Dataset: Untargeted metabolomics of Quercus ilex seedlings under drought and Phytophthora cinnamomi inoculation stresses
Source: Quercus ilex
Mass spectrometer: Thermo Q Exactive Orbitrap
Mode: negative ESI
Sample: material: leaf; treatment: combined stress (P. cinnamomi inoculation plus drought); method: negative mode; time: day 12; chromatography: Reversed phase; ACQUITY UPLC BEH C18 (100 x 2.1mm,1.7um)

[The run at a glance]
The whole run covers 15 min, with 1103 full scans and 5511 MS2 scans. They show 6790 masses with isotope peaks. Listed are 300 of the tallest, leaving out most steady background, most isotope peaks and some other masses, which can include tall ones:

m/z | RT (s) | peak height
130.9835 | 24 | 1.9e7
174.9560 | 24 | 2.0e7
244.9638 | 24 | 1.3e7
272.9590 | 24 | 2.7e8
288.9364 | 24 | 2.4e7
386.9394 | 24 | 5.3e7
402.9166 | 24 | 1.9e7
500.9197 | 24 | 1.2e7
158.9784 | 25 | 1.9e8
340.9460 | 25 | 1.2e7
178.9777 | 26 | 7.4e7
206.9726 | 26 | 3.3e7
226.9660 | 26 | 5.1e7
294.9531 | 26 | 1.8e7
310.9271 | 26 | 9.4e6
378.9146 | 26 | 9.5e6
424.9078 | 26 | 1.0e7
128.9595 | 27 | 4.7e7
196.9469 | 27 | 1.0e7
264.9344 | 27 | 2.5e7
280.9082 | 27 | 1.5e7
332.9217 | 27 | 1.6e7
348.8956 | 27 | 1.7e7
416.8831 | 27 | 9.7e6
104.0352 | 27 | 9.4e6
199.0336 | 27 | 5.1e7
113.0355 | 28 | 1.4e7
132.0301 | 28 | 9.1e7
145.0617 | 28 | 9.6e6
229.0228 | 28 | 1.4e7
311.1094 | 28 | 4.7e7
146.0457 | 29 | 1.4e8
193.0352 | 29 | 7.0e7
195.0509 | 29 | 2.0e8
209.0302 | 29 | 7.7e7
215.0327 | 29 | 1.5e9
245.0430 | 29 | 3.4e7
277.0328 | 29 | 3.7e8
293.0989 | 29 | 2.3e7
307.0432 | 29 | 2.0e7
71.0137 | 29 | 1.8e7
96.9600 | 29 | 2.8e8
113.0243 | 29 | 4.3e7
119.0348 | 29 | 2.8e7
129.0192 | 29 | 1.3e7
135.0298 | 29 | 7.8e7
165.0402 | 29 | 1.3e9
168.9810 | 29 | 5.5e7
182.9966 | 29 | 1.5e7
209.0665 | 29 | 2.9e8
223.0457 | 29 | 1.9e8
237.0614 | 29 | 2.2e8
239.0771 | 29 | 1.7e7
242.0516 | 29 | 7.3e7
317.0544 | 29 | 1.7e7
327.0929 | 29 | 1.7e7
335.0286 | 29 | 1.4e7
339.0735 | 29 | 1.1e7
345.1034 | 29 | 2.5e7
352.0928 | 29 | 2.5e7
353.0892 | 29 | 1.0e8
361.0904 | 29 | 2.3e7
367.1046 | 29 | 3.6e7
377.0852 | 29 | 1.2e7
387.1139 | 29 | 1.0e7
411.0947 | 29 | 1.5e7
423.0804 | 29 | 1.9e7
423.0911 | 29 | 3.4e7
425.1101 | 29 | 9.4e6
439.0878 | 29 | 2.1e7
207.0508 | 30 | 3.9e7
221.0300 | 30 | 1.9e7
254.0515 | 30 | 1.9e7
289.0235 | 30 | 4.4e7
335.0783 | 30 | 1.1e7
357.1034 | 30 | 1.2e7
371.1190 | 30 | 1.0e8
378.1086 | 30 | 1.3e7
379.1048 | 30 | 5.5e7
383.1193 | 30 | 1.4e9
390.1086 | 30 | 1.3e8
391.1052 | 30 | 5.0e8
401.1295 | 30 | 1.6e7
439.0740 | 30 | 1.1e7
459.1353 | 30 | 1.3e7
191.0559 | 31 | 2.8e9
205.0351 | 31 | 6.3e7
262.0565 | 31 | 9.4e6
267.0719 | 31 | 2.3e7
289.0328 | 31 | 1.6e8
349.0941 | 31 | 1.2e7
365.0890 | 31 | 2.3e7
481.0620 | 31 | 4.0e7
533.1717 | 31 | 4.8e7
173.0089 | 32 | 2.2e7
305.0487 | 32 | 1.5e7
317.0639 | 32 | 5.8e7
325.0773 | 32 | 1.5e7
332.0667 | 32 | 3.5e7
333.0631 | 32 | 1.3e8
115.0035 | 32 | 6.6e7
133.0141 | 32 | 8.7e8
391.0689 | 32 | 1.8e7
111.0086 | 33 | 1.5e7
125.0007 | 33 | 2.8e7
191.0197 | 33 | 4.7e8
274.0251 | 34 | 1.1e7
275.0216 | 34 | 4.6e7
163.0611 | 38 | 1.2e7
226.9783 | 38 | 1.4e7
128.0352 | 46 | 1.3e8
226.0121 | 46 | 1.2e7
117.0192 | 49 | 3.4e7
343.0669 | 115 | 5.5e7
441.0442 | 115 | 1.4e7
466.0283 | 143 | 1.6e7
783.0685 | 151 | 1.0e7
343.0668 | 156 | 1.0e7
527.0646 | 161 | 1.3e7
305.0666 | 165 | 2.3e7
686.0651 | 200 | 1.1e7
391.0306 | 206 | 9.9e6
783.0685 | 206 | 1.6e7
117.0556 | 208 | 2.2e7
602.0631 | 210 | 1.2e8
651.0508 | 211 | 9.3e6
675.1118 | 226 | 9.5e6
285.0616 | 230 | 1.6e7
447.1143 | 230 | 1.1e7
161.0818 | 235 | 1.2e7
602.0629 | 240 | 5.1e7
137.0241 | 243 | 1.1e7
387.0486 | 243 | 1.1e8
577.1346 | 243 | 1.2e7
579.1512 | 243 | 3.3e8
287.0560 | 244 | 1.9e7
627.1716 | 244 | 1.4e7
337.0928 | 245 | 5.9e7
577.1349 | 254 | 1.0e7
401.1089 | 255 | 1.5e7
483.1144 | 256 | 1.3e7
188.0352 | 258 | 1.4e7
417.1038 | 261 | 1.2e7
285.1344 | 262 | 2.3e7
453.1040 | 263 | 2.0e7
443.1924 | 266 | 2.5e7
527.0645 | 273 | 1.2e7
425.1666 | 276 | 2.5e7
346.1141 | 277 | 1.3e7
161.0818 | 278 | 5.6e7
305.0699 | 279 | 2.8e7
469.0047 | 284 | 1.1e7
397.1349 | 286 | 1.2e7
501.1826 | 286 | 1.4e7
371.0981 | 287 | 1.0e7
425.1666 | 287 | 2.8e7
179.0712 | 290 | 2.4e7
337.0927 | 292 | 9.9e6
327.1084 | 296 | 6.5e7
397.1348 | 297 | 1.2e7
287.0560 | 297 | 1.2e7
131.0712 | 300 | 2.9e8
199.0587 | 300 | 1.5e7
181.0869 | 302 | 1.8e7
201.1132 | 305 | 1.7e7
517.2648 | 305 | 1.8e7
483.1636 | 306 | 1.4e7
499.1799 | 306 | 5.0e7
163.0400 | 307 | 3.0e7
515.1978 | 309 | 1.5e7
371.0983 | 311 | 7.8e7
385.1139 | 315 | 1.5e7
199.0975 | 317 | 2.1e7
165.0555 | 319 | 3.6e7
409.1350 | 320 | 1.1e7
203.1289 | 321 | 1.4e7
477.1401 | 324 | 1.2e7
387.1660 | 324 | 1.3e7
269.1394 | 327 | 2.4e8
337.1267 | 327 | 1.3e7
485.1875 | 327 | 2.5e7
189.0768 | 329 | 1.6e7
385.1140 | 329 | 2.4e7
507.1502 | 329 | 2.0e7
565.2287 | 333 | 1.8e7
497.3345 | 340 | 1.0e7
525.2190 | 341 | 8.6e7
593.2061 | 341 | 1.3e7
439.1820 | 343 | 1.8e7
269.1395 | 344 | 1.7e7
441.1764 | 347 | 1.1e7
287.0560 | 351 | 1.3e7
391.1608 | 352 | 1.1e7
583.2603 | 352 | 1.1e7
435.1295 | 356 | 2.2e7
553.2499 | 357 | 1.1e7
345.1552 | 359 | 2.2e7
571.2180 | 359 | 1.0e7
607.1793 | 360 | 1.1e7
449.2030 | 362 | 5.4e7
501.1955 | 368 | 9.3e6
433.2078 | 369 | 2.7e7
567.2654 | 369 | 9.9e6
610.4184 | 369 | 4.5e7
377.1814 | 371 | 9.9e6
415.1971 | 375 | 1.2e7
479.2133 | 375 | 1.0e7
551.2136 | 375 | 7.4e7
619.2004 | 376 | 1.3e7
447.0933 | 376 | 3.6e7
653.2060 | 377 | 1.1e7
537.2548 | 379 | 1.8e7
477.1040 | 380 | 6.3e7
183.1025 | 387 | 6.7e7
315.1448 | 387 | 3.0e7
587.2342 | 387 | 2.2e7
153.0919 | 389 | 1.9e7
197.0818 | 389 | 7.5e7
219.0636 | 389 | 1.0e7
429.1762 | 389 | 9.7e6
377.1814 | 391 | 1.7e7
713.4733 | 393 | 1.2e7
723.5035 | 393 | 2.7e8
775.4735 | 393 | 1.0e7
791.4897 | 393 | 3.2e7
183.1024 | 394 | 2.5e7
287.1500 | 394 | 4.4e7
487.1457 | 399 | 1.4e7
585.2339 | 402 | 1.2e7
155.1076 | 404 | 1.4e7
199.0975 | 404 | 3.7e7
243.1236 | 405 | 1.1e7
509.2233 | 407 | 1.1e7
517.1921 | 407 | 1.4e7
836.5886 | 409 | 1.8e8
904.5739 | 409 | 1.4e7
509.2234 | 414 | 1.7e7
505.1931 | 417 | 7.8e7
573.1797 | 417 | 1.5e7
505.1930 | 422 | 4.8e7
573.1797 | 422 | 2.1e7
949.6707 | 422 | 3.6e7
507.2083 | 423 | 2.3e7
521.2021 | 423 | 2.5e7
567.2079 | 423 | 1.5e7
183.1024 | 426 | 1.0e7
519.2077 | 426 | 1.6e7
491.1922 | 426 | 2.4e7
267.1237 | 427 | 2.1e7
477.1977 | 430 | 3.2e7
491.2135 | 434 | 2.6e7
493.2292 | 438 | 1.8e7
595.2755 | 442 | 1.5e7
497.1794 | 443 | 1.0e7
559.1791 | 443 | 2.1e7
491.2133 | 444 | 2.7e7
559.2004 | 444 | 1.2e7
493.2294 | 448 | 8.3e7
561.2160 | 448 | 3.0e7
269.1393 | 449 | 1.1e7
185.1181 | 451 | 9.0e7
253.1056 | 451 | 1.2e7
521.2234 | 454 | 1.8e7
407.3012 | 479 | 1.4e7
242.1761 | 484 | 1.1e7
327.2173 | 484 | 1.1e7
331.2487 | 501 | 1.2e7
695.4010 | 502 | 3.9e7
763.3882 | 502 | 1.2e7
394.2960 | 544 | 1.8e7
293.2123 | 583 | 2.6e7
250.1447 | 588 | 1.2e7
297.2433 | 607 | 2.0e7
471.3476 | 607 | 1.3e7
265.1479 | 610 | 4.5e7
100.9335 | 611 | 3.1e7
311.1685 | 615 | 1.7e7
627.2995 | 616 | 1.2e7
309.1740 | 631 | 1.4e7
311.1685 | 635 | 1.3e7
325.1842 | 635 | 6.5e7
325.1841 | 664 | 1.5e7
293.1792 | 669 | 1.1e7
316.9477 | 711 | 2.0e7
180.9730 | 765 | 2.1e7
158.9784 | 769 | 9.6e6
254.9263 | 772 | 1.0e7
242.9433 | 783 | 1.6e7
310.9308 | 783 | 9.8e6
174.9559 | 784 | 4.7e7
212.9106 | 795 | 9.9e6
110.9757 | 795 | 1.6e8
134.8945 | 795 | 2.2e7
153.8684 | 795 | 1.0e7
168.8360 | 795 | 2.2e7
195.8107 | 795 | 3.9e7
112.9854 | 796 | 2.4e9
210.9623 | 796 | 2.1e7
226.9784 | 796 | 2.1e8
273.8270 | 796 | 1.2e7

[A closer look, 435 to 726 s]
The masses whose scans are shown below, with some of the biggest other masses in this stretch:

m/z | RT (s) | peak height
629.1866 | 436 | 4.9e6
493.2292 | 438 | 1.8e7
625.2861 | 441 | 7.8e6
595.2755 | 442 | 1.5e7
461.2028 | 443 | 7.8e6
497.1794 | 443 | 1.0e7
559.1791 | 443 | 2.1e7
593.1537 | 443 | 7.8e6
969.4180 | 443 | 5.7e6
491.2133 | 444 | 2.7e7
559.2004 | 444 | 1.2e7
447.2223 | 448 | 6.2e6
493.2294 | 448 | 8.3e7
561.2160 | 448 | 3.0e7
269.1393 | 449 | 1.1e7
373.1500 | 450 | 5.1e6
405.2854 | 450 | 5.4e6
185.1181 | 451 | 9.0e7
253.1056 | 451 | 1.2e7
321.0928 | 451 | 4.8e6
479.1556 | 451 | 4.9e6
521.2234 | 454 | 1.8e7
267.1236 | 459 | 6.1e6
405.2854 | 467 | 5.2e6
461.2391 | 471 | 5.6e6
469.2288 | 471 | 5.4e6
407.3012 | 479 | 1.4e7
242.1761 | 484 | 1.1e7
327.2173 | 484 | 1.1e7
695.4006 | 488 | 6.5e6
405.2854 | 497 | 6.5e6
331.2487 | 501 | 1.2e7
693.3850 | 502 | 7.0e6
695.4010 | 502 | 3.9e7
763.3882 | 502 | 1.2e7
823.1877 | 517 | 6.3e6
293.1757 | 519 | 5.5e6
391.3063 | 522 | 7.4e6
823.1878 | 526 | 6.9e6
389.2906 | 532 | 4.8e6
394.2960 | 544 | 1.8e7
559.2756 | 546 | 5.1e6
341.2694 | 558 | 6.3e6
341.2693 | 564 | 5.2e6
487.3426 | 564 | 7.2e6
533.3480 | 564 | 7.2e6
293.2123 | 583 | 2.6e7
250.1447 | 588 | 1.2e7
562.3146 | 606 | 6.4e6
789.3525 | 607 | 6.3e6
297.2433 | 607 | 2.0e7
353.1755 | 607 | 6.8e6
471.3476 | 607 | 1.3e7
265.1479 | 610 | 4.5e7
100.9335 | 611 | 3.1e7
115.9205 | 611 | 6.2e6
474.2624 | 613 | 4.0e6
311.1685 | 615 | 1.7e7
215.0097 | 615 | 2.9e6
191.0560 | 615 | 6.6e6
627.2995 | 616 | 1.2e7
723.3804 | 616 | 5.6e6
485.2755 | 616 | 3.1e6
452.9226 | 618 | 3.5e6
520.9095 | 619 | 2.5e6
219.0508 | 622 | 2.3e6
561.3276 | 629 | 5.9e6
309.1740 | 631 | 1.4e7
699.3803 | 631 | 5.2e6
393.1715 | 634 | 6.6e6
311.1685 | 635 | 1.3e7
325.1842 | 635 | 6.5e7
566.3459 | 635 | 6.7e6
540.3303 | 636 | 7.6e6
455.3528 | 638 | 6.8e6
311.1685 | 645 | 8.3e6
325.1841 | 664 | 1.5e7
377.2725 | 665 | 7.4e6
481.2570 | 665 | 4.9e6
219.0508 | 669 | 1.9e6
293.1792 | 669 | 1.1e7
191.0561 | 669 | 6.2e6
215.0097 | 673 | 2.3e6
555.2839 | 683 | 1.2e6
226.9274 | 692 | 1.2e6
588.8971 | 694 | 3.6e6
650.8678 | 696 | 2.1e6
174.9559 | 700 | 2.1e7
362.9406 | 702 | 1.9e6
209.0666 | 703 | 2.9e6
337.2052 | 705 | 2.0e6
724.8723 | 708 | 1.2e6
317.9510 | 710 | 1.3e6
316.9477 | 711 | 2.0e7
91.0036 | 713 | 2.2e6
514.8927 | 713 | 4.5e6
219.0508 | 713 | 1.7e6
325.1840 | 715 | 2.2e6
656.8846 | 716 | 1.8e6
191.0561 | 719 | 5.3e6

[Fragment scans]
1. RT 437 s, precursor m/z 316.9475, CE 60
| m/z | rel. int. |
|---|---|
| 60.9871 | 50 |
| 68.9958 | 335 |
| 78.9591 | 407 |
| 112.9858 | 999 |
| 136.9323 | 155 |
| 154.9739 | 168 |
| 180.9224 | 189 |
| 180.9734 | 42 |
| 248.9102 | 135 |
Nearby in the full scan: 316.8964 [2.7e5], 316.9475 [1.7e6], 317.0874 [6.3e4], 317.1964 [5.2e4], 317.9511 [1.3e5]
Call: Likely inorganic or metal-containing ion. Confidence 0.80.

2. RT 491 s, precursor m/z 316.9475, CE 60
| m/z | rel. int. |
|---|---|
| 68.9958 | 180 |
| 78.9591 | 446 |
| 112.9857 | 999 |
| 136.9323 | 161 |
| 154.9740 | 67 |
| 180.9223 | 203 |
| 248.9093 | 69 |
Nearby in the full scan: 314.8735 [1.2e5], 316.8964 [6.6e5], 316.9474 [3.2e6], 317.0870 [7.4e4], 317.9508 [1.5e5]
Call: Likely inorganic or metal-containing ion. Confidence 0.80.

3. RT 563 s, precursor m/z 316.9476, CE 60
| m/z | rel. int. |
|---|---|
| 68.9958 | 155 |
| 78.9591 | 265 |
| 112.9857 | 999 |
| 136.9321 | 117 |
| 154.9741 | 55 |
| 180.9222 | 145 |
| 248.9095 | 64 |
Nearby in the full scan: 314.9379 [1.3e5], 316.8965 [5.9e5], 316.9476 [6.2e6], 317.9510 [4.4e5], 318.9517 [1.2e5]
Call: Likely inorganic or metal-containing ion. Confidence 0.80.

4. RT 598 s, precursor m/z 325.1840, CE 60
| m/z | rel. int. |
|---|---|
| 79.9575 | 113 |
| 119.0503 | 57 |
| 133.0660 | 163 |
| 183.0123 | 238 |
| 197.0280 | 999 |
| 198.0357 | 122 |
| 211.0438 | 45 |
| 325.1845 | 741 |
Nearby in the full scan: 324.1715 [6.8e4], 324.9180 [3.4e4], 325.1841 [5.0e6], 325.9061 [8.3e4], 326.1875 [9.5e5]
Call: Likely formula C18H30O3S ([M-H]-, ion C18H29O3S-). Confidence 0.99.
Peak assignments: 119.0503 C8H7O-; 133.0660 C9H9O- (loss of C9H20O2S); 183.0123 C8H7O3S- (loss of C10H22); 197.0280 C9H9O3S- (loss of C9H20); 198.0357 C9H10O3S-•; 211.0438 C10H11O3S- (loss of C8H18); 325.1845 precursor
Candidates for C18H30O3S [M-H]-, with the chance of each: 4-dodecan-3-ylbenzenesulfonic acid, CCCCCCCCCC(CC)c1ccc(S(=O)(=O)O)cc1, p=0.13; other, p=0.87

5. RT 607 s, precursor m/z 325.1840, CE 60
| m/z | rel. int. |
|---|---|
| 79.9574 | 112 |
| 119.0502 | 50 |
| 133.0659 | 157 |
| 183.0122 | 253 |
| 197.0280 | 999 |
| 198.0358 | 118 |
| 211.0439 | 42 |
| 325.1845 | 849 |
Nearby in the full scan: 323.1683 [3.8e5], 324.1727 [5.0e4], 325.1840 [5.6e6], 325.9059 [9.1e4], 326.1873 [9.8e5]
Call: Likely formula C18H30O3S ([M-H]-, ion C18H29O3S-). Confidence 0.99.
Peak assignments: 119.0502 C8H7O-; 133.0659 C9H9O- (loss of C9H20O2S); 183.0122 C8H7O3S- (loss of C10H22); 197.0280 C9H9O3S- (loss of C9H20); 198.0358 C9H10O3S-•; 211.0439 C10H11O3S- (loss of C8H18); 325.1845 precursor
Candidates for C18H30O3S [M-H]-, with the chance of each: 4-dodecan-3-ylbenzenesulfonic acid, CCCCCCCCCC(CC)c1ccc(S(=O)(=O)O)cc1, p=0.13; other, p=0.87

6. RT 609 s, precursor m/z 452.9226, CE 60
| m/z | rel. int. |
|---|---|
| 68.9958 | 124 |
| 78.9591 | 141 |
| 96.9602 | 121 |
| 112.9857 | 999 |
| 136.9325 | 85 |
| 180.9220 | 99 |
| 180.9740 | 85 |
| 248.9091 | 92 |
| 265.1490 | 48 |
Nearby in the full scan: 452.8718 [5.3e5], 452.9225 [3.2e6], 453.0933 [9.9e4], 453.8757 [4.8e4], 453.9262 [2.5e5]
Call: Likely inorganic or metal-containing ion. Confidence 0.80.

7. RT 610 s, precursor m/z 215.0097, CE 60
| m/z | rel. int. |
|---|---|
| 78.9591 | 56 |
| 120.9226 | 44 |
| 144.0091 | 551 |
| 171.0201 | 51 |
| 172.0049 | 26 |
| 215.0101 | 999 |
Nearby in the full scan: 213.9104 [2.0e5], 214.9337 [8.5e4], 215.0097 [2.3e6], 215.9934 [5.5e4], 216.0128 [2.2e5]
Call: Likely formula C10H4N2O4 ([M-H]-, ion C10H3N2O4-). Confidence 0.99.
Candidates for C10H4N2O4 [M-H]-, with the chance of each: pyrrolo[3,4-f]isoindole-1,3,5,7-tetrone, O=c1[nH]c(=O)c2cc3c(=O)[nH]c(=O)c3cc12, p=0.49; pyrrolo[3,4-e]isoindole-1,3,6,8-tetrone, O=c1[nH]c(=O)c2c1ccc1c(=O)[nH]c(=O)c12, p=0.11; 3,5-diiminofuro[3,4-f][2]benzofuran-1,7-dione, N=c1oc(=O)c2cc3c(=O)oc(=N)c3cc12, p=0.04; other, p=0.36

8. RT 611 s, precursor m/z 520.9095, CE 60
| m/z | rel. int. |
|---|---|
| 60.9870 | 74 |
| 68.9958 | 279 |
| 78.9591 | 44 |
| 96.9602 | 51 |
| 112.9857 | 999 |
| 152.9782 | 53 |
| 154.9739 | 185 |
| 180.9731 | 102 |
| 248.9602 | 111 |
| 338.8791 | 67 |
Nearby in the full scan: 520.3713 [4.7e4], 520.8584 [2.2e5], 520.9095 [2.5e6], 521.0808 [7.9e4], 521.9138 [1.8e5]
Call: Likely inorganic or metal-containing ion. Confidence 0.80.

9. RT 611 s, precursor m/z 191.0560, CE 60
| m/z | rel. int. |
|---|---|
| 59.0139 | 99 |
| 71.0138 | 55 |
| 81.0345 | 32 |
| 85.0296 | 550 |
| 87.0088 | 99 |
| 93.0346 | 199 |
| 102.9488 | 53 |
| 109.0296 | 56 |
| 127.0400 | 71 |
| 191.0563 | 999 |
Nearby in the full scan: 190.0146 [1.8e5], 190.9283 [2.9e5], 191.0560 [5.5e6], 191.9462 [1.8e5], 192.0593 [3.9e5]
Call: C7H12O6, seen as [M-H]-. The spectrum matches Quinic acid, O=C(O)C1(O)CC(O)C(O)C(O)C1 (MSI level 2).
Peak assignments: 59.0139 C2H3O2- acetate or sugar cross-ring ion; 71.0138 C3H3O2- (loss of C4H8O4); 81.0345 C5H5O- (loss of C2H6O5); 85.0296 C4H5O2- (loss of C3H6O4); 87.0088 C3H3O3- (loss of C4H8O3); 93.0346 C6H5O-; 109.0296 C6H5O2-; 127.0400 C6H7O3- (loss of CH2O2 + H2O); 191.0563 precursor

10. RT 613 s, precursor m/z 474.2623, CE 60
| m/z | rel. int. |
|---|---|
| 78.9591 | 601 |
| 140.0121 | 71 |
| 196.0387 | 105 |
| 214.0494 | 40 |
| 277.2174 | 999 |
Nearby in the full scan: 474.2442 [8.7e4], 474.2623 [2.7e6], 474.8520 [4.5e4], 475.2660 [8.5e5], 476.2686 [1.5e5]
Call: Level 3: LPE 18:3 | C23H42NO7P | [M-H]-.
Peak assignments: 78.9591 O3P-; 140.0121 C2H7NO4P-; 196.0387 C5H11NO5P-; 214.0494 C5H13NO6P-; 277.2174 C18H29O2- (loss of C5H12NO5P)

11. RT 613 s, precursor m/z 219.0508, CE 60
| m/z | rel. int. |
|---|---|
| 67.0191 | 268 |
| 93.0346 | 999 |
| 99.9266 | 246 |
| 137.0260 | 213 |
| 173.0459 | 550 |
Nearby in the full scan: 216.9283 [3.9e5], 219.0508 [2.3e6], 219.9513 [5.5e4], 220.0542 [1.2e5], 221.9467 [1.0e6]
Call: Composition C8H11O7-; not identified further. Confidence 1.00.
Peak assignments: 67.0191 C4H3O- (loss of C4H8O6); 93.0346 C6H5O- (loss of C2H6O6); 173.0459 C7H9O5- (loss of CH2O2)

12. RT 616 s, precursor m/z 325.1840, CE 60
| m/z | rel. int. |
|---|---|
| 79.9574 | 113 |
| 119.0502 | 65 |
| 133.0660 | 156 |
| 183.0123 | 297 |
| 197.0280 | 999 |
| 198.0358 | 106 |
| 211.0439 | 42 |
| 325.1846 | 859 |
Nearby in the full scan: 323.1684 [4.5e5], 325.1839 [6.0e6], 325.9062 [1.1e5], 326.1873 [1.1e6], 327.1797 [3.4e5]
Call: Level 3: related to the [M-H]- ion of C11-LAS, CCCCCCC(CCCC)c1ccc(S(=O)(=O)O)cc1, with +CH2 (+14.0157 Da). 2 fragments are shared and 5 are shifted. Formula C18H30O3S, [M-H]-. Treat the relationship as a lead only.
Peak assignments: 119.0502 C8H7O-; 133.0660 C9H9O- (loss of C9H20O2S); 183.0123 C8H7O3S- (loss of C10H22); 197.0280 C9H9O3S- (loss of C9H20); 211.0439 C10H11O3S- (loss of C8H18); 325.1846 precursor

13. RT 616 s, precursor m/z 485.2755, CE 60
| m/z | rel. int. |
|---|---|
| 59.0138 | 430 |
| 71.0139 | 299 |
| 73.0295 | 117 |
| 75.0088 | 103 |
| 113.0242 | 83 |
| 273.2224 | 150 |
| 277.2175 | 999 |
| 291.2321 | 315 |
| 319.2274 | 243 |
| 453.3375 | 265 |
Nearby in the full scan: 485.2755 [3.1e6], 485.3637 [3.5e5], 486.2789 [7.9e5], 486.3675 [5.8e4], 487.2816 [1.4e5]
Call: Likely formula C24H40O7 ([M+HCOO]-, ion C25H41O9-). Confidence 0.93.
Peak assignments: 59.0138 C2H3O2-; 71.0139 C3H3O2-; 73.0295 C3H5O2-; 75.0088 C2H3O3-; 113.0242 C5H5O3-; 273.2224 C19H29O-; 277.2175 C18H29O2-; 319.2274 C20H31O3- (loss of C5H10O6)

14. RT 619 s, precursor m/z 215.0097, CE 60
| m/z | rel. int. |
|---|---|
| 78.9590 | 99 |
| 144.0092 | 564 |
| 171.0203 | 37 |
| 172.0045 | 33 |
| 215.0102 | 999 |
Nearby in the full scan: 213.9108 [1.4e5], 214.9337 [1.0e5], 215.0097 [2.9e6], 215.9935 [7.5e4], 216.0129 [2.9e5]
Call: Likely formula C10H4N2O4 ([M-H]-, ion C10H3N2O4-). Confidence 0.99.
Candidates for C10H4N2O4 [M-H]-, with the chance of each: pyrrolo[3,4-f]isoindole-1,3,5,7-tetrone, O=c1[nH]c(=O)c2cc3c(=O)[nH]c(=O)c3cc12, p=0.49; pyrrolo[3,4-e]isoindole-1,3,6,8-tetrone, O=c1[nH]c(=O)c2c1ccc1c(=O)[nH]c(=O)c12, p=0.11; 3,5-diiminofuro[3,4-f][2]benzofuran-1,7-dione, N=c1oc(=O)c2cc3c(=O)oc(=N)c3cc12, p=0.04; other, p=0.36

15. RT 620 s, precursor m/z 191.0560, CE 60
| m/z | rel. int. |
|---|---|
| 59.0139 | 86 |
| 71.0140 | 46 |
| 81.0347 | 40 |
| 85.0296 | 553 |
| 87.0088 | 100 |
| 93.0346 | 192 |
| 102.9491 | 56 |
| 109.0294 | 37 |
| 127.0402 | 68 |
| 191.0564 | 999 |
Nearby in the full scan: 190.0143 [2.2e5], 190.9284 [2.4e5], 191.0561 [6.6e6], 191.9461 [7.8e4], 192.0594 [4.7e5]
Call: [M-H]-, C7H12O6, O=C(O)C1(O)CC(O)C(O)C(O)C1, Quinic acid [level 2].
Peak assignments: 59.0139 C2H3O2- acetate or sugar cross-ring ion; 71.0140 C3H3O2- (loss of C4H8O4); 81.0347 C5H5O- (loss of C2H6O5); 85.0296 C4H5O2- (loss of C3H6O4); 87.0088 C3H3O3- (loss of C4H8O3); 93.0346 C6H5O-; 109.0294 C6H5O2-; 127.0402 C6H7O3- (loss of CH2O2 + H2O); 191.0564 precursor

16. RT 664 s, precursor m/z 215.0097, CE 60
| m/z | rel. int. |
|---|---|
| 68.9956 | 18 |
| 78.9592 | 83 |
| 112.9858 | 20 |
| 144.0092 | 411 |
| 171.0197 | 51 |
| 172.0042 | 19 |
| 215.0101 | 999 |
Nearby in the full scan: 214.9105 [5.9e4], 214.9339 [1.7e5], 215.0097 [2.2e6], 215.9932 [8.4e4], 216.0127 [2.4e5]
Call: Likely formula C10H4N2O4 ([M-H]-, ion C10H3N2O4-). Confidence 0.98.
Candidates for C10H4N2O4 [M-H]-, with the chance of each: pyrrolo[3,4-f]isoindole-1,3,5,7-tetrone, O=c1[nH]c(=O)c2cc3c(=O)[nH]c(=O)c3cc12, p=0.49; pyrrolo[3,4-e]isoindole-1,3,6,8-tetrone, O=c1[nH]c(=O)c2c1ccc1c(=O)[nH]c(=O)c12, p=0.11; 3,5-diiminofuro[3,4-f][2]benzofuran-1,7-dione, N=c1oc(=O)c2cc3c(=O)oc(=N)c3cc12, p=0.04; other, p=0.36

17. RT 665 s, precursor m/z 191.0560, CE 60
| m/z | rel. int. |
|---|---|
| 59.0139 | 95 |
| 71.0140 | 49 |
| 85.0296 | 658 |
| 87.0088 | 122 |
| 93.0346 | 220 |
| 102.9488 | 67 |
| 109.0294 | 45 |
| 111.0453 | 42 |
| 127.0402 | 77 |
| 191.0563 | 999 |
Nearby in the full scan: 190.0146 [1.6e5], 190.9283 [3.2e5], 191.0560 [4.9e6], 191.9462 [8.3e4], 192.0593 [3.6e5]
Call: Putatively Quinic acid (C7H12O6, [M-H]-): O=C(O)C1(O)CC(O)C(O)C(O)C1.
Peak assignments: 59.0139 C2H3O2- acetate or sugar cross-ring ion; 71.0140 C3H3O2- (loss of C4H8O4); 85.0296 C4H5O2- (loss of C3H6O4); 87.0088 C3H3O3- (loss of C4H8O3); 93.0346 C6H5O-; 109.0294 C6H5O2-; 111.0453 C6H7O2- (loss of CH4O4); 127.0402 C6H7O3- (loss of CH2O2 + H2O); 191.0563 precursor

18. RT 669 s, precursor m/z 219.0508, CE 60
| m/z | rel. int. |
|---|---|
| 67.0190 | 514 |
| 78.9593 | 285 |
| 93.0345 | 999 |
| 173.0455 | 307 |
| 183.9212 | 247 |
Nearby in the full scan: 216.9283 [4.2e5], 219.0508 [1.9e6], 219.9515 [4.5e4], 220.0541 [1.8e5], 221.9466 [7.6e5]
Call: Composition C8H11O7-; not identified further. Confidence 1.00.
Peak assignments: 67.0190 C4H3O- (loss of C4H8O6); 93.0345 C6H5O- (loss of C2H6O6); 173.0455 C7H9O5- (loss of CH2O2)

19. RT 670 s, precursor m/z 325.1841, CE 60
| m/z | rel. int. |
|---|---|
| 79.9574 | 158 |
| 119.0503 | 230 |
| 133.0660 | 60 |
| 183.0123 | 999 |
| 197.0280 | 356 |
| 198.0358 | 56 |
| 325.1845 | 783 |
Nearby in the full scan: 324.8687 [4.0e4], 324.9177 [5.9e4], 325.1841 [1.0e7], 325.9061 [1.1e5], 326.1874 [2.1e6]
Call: [M-H]- of C18H30O3S; a weak lead is 4-dodecan-6-ylbenzenesulfonic acid, CCCCCCC(CCCCC)c1ccc(S(=O)(=O)O)cc1 or something close to it. Confidence 0.52.
Peak assignments: 119.0503 C8H7O-; 133.0660 C9H9O- (loss of C9H20O2S); 183.0123 C8H7O3S- (loss of C10H22); 197.0280 C9H9O3S- (loss of C9H20); 325.1845 precursor

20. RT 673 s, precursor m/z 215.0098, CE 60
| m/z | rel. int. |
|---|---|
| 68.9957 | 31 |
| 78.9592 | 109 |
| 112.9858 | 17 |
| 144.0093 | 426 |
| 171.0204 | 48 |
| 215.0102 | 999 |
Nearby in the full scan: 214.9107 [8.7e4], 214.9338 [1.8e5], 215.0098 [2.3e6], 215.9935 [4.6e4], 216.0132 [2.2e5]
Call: Likely formula C10H4N2O4 ([M-H]-, ion C10H3N2O4-). Confidence 0.98.
Candidates for C10H4N2O4 [M-H]-, with the chance of each: pyrrolo[3,4-f]isoindole-1,3,5,7-tetrone, O=c1[nH]c(=O)c2cc3c(=O)[nH]c(=O)c3cc12, p=0.49; pyrrolo[3,4-e]isoindole-1,3,6,8-tetrone, O=c1[nH]c(=O)c2c1ccc1c(=O)[nH]c(=O)c12, p=0.11; 3,5-diiminofuro[3,4-f][2]benzofuran-1,7-dione, N=c1oc(=O)c2cc3c(=O)oc(=N)c3cc12, p=0.04; other, p=0.36

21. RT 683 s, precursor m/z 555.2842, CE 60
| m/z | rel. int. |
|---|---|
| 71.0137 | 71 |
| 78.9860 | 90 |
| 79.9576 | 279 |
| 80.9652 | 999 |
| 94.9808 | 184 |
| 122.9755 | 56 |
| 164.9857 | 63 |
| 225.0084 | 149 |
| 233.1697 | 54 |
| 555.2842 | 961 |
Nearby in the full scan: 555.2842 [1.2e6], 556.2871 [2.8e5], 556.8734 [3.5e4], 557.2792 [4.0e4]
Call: Tentatively the lipid SQMG 16:0 (C25H48O11S, [M-H]-). Confidence 0.60.
Peak assignments: 71.0137 C3H3O2-; 78.9860 CH3O2S-; 80.9652 HO3S-; 94.9808 CH3O3S-; 122.9755 C2H3O4S-; 164.9857 C4H5O5S-; 225.0084 C6H9O7S-; 555.2842 precursor

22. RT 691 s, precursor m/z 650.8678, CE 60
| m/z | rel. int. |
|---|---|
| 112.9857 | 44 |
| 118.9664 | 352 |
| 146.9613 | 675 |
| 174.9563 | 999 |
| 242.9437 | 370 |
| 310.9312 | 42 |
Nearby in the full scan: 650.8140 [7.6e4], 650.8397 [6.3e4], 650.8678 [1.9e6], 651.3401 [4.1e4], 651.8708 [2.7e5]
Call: Likely inorganic or metal-containing ion. Confidence 0.80.

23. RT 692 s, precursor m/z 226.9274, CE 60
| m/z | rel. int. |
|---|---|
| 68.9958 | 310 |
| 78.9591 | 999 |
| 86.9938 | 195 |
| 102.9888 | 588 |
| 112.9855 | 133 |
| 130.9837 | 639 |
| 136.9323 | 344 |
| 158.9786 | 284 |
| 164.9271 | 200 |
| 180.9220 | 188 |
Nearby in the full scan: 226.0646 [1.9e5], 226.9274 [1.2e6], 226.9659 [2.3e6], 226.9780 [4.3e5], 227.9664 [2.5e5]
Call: Likely inorganic or metal-containing ion. Confidence 0.80. The spectrum may be mixed.

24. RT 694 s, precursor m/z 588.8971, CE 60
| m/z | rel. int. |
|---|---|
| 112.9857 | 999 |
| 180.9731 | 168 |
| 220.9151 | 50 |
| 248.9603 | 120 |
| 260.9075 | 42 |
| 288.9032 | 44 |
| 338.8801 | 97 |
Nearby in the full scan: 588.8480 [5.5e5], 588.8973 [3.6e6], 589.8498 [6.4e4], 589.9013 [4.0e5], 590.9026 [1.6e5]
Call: Likely inorganic or metal-containing ion. Confidence 0.80.

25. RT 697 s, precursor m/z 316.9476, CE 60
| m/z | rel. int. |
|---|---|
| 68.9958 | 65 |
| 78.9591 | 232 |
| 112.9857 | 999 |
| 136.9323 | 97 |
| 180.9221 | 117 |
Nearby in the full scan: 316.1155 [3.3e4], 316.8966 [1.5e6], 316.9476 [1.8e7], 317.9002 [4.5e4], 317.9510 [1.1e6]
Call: Likely inorganic or metal-containing ion. Confidence 0.80.

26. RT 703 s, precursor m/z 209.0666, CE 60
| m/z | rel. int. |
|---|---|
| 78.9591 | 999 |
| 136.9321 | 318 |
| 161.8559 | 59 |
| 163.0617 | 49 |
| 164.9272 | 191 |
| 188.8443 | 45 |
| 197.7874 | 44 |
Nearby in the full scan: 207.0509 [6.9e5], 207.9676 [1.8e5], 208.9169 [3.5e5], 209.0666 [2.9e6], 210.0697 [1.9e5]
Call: Ion formula probably C7H13O7-. Some main peaks are unassigned, so the spectrum may be mixed.

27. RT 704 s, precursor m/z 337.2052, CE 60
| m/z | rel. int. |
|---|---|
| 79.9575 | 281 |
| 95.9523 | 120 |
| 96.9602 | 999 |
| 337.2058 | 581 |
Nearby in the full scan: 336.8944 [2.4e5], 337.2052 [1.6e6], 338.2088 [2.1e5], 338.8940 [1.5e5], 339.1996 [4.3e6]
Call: Likely 2-tetradecoxyethyl hydrogen sulfate, CCCCCCCCCCCCCCOCCOS(=O)(=O)O or a close isomer (C16H34O5S, [M-H]-). Confidence 0.79.
Peak assignments: 96.9602 HO4S-; 337.2058 precursor

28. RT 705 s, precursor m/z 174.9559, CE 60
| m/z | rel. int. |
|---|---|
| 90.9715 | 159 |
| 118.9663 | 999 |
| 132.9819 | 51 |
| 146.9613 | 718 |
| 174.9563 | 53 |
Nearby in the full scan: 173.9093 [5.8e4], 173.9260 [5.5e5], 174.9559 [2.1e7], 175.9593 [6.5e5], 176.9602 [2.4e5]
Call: Probably not a sample metabolite as such: calcium adduct ion, CaC3H3O6-. Confidence 0.89.

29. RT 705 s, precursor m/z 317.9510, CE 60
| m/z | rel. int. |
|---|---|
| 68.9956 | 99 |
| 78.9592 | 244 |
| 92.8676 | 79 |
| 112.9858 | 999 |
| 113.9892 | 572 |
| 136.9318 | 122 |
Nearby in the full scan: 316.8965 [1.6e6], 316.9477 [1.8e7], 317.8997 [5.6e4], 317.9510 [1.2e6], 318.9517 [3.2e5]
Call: Likely inorganic or metal-containing ion. Confidence 0.80.

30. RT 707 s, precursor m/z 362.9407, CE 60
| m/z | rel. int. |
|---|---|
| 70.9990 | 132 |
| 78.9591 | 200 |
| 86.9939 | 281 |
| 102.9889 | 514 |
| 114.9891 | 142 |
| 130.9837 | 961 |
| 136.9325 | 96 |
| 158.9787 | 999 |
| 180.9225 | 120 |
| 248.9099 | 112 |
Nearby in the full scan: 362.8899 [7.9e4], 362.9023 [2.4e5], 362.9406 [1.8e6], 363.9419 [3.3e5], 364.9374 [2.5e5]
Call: Likely inorganic or metal-containing ion. Confidence 0.80.

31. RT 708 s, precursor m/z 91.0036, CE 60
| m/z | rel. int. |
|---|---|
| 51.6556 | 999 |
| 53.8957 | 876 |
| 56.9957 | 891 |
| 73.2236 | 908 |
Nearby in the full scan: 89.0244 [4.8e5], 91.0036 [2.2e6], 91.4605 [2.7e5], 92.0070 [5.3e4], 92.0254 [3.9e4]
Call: Ion formula probably C2H3O4-. This scan alone may not settle the call.

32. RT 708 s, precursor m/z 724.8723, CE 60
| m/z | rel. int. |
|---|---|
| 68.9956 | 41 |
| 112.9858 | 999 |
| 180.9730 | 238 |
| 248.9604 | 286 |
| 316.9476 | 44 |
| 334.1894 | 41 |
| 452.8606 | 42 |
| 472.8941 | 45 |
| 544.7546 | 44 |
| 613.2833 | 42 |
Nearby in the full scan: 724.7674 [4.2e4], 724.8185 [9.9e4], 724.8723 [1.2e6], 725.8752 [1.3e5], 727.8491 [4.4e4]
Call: Probably not a sample metabolite as such: salt cluster ion, C11H7O18F6Na8-. Confidence 0.87.

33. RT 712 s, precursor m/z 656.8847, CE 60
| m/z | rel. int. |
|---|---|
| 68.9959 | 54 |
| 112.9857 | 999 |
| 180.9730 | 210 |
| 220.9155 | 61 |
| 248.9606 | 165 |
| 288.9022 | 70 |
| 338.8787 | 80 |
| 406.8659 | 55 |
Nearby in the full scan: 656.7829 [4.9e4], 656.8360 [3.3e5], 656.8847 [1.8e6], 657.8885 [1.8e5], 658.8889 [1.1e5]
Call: Likely inorganic or metal-containing ion. Confidence 0.80.

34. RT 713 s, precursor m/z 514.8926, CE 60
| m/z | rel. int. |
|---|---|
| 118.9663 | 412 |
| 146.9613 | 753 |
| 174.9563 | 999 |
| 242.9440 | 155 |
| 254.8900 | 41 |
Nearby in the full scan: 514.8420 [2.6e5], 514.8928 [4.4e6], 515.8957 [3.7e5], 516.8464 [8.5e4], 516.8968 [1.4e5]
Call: Likely inorganic or metal-containing ion. Confidence 0.80.

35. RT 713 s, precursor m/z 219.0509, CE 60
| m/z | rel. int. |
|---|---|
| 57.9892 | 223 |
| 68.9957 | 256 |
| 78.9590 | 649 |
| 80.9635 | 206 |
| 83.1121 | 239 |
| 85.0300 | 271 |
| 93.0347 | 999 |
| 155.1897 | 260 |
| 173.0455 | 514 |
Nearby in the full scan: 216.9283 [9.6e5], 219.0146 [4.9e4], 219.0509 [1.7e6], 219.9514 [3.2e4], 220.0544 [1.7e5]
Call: Ion formula probably C8H11O7-. Some main peaks are unassigned, so the spectrum may be mixed.

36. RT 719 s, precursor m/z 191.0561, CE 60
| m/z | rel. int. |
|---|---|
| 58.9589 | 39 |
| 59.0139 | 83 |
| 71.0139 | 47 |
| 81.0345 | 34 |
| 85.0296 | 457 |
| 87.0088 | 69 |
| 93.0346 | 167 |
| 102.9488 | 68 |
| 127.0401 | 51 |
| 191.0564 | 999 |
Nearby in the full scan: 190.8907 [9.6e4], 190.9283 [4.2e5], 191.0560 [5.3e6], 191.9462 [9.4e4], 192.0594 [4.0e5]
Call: C7H12O6, seen as [M-H]-. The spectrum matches Quinic acid, OC1CC(O)(C(=O)O)CC(O)C1O (MSI level 2).
Peak assignments: 59.0139 C2H3O2- acetate or sugar cross-ring ion; 71.0139 C3H3O2- (loss of C4H8O4); 81.0345 C5H5O- (loss of C2H6O5); 85.0296 C4H5O2- (loss of C3H6O4); 87.0088 C3H3O3- (loss of C4H8O3); 93.0346 C6H5O-; 127.0401 C6H7O3- (loss of CH2O2 + H2O); 191.0564 precursor

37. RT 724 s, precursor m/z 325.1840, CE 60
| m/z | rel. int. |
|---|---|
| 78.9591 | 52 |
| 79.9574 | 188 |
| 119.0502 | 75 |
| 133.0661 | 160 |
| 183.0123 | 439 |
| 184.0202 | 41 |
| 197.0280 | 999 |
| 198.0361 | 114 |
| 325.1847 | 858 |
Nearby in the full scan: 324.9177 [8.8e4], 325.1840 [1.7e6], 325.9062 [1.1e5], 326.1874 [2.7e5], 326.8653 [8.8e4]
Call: Likely formula C18H30O3S ([M-H]-, ion C18H29O3S-). Confidence 0.99.
Peak assignments: 119.0502 C8H7O-; 133.0661 C9H9O- (loss of C9H20O2S); 183.0123 C8H7O3S- (loss of C10H22); 197.0280 C9H9O3S- (loss of C9H20); 198.0361 C9H10O3S-•; 325.1847 precursor
Candidates for C18H30O3S [M-H]-, with the chance of each: 4-dodecan-3-ylbenzenesulfonic acid, CCCCCCCCCC(CC)c1ccc(S(=O)(=O)O)cc1, p=0.13; other, p=0.87

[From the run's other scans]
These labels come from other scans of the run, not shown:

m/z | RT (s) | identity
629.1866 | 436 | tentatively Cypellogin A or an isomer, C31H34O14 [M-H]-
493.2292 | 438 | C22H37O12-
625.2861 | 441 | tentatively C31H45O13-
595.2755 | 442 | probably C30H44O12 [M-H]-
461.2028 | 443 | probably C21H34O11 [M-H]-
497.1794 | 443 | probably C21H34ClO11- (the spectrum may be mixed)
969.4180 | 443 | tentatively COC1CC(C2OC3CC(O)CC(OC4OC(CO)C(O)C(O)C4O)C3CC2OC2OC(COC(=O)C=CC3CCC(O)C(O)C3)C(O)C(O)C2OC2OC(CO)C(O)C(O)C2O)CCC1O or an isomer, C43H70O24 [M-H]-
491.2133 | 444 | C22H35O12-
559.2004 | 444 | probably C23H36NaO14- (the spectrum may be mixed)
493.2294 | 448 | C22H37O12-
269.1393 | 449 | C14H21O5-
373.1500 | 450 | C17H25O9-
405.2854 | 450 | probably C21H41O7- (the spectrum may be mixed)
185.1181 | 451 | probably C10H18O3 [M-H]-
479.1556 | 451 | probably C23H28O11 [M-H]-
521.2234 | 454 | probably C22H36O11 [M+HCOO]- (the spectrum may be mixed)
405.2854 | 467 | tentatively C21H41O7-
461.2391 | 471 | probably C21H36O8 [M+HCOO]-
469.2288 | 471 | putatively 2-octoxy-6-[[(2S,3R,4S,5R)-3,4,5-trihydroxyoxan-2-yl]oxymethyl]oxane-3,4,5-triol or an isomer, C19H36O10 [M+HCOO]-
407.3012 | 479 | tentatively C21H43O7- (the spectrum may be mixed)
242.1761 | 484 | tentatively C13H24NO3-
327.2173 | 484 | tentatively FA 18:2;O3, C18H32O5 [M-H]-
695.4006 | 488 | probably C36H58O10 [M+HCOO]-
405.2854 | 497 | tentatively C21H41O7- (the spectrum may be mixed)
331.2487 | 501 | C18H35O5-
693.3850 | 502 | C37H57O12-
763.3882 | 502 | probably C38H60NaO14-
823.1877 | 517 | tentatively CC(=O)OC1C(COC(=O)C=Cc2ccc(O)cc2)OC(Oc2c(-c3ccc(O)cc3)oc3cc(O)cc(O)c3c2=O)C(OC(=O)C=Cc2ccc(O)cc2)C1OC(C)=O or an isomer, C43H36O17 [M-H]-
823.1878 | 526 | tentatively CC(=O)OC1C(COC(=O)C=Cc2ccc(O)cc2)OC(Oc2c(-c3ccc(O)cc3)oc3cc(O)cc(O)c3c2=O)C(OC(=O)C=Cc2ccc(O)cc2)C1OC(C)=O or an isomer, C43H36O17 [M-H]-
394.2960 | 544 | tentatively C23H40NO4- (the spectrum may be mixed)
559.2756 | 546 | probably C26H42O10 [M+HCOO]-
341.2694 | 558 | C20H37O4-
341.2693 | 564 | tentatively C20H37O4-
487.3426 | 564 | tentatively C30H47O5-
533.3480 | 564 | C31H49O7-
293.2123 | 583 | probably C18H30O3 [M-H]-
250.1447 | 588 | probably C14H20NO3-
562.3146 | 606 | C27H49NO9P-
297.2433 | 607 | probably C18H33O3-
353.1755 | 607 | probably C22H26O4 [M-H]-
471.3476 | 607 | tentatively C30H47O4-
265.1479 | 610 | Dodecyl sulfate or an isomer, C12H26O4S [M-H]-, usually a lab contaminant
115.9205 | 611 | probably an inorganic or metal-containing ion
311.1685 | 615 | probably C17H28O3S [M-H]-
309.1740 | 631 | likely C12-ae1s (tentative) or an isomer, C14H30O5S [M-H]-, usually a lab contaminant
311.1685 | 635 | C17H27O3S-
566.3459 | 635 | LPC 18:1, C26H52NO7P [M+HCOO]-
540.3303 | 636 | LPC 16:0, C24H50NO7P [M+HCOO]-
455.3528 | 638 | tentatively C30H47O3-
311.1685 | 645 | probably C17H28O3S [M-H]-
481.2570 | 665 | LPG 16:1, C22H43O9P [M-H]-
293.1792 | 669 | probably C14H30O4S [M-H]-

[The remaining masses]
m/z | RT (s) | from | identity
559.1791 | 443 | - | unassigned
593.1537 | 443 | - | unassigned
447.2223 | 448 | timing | probably [M-H]- of the molecule that gives 493.2294 (C21H36O10)
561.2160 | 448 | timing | probably [M+HCOO+HCOONa]- of the molecule that gives 493.2294 (C21H36O10)
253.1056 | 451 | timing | probably [M-H+HCOONa]- of the molecule that gives 185.1181 (C10H18O3)
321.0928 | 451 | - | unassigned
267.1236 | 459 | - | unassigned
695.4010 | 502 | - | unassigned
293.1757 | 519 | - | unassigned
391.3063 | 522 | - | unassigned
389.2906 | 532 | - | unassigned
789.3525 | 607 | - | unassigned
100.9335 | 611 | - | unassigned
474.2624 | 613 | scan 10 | LPE 18:3, C23H42NO7P [M-H]-
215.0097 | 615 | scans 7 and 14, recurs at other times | probably C10H4N2O4 [M-H]- (perhaps background, or a peak's tail)
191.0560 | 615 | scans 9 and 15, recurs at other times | putatively Quinic acid, C7H12O6 [M-H]- (perhaps background, or a peak's tail)
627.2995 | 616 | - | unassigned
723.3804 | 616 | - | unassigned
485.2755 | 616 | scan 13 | probably C24H40O7 [M+HCOO]-
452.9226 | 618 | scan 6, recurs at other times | probably an inorganic or metal-containing ion (perhaps background, or a peak's tail)
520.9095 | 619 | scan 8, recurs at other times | probably an inorganic or metal-containing ion (perhaps background, or a peak's tail)
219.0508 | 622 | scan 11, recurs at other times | C8H11O7- (perhaps background, or a peak's tail)
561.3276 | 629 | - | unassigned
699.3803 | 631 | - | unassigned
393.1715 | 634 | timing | probably [M-H+HCOONa]- of the molecule that gives 325.1842 (C18H30O3S)
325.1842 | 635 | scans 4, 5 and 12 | probably C18H30O3S [M-H]-
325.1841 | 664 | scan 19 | tentatively 4-dodecan-6-ylbenzenesulfonic acid or an isomer, C18H30O3S [M-H]-, usually a lab contaminant
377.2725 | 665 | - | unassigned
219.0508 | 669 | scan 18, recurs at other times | C8H11O7- (perhaps background, or a peak's tail)
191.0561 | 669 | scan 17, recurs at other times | putatively Quinic acid, C7H12O6 [M-H]- (perhaps background, or a peak's tail)
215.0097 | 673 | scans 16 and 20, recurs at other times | probably C10H4N2O4 [M-H]- (perhaps background, or a peak's tail)
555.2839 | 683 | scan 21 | tentatively SQMG 16:0, C25H48O11S [M-H]-
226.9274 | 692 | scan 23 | probably an inorganic or metal-containing ion
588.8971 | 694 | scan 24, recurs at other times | probably an inorganic or metal-containing ion (perhaps background, or a peak's tail)
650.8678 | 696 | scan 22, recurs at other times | probably an inorganic or metal-containing ion (perhaps background, or a peak's tail)
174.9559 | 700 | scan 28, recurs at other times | probably a calcium adduct ion (perhaps background, or a peak's tail)
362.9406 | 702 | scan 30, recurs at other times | probably an inorganic or metal-containing ion (perhaps background, or a peak's tail)
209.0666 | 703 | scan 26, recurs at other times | tentatively C7H13O7- (the spectrum may be mixed) (perhaps background, or a peak's tail)
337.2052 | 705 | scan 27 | likely 2-tetradecoxyethyl hydrogen sulfate or an isomer, C16H34O5S [M-H]-, usually a lab contaminant
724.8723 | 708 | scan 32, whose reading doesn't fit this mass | unassigned
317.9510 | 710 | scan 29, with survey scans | probably an isotope peak of 316.9477
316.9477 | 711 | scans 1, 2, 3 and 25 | probably an inorganic or metal-containing ion
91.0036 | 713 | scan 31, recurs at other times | tentatively C2H3O4- (perhaps background, or a peak's tail)
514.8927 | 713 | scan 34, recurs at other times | probably an inorganic or metal-containing ion (perhaps background, or a peak's tail)
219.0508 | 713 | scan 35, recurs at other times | tentatively C8H11O7- (the spectrum may be mixed) (perhaps background, or a peak's tail)
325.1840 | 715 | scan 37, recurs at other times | probably C18H30O3S [M-H]- (perhaps background, or a peak's tail)
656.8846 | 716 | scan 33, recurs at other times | probably an inorganic or metal-containing ion (perhaps background, or a peak's tail)
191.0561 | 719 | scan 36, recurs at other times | putatively Quinic acid, C7H12O6 [M-H]- (perhaps background, or a peak's tail)

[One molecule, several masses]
- At 448 s, 3 masses probably come from one molecule, C21H36O10: 493.2294 [M+HCOO]-, 447.2223 [M-H]- and 561.2160 [M+HCOO+HCOONa]-.
- At 451 s, 2 masses probably come from one molecule, C10H18O3: 185.1181 [M-H]- and 253.1056 [M-H+HCOONa]-.
- At 635 s, 2 masses probably come from one molecule, C18H30O3S: 325.1842 [M-H]- and 393.1715 [M-H+HCOONa]-.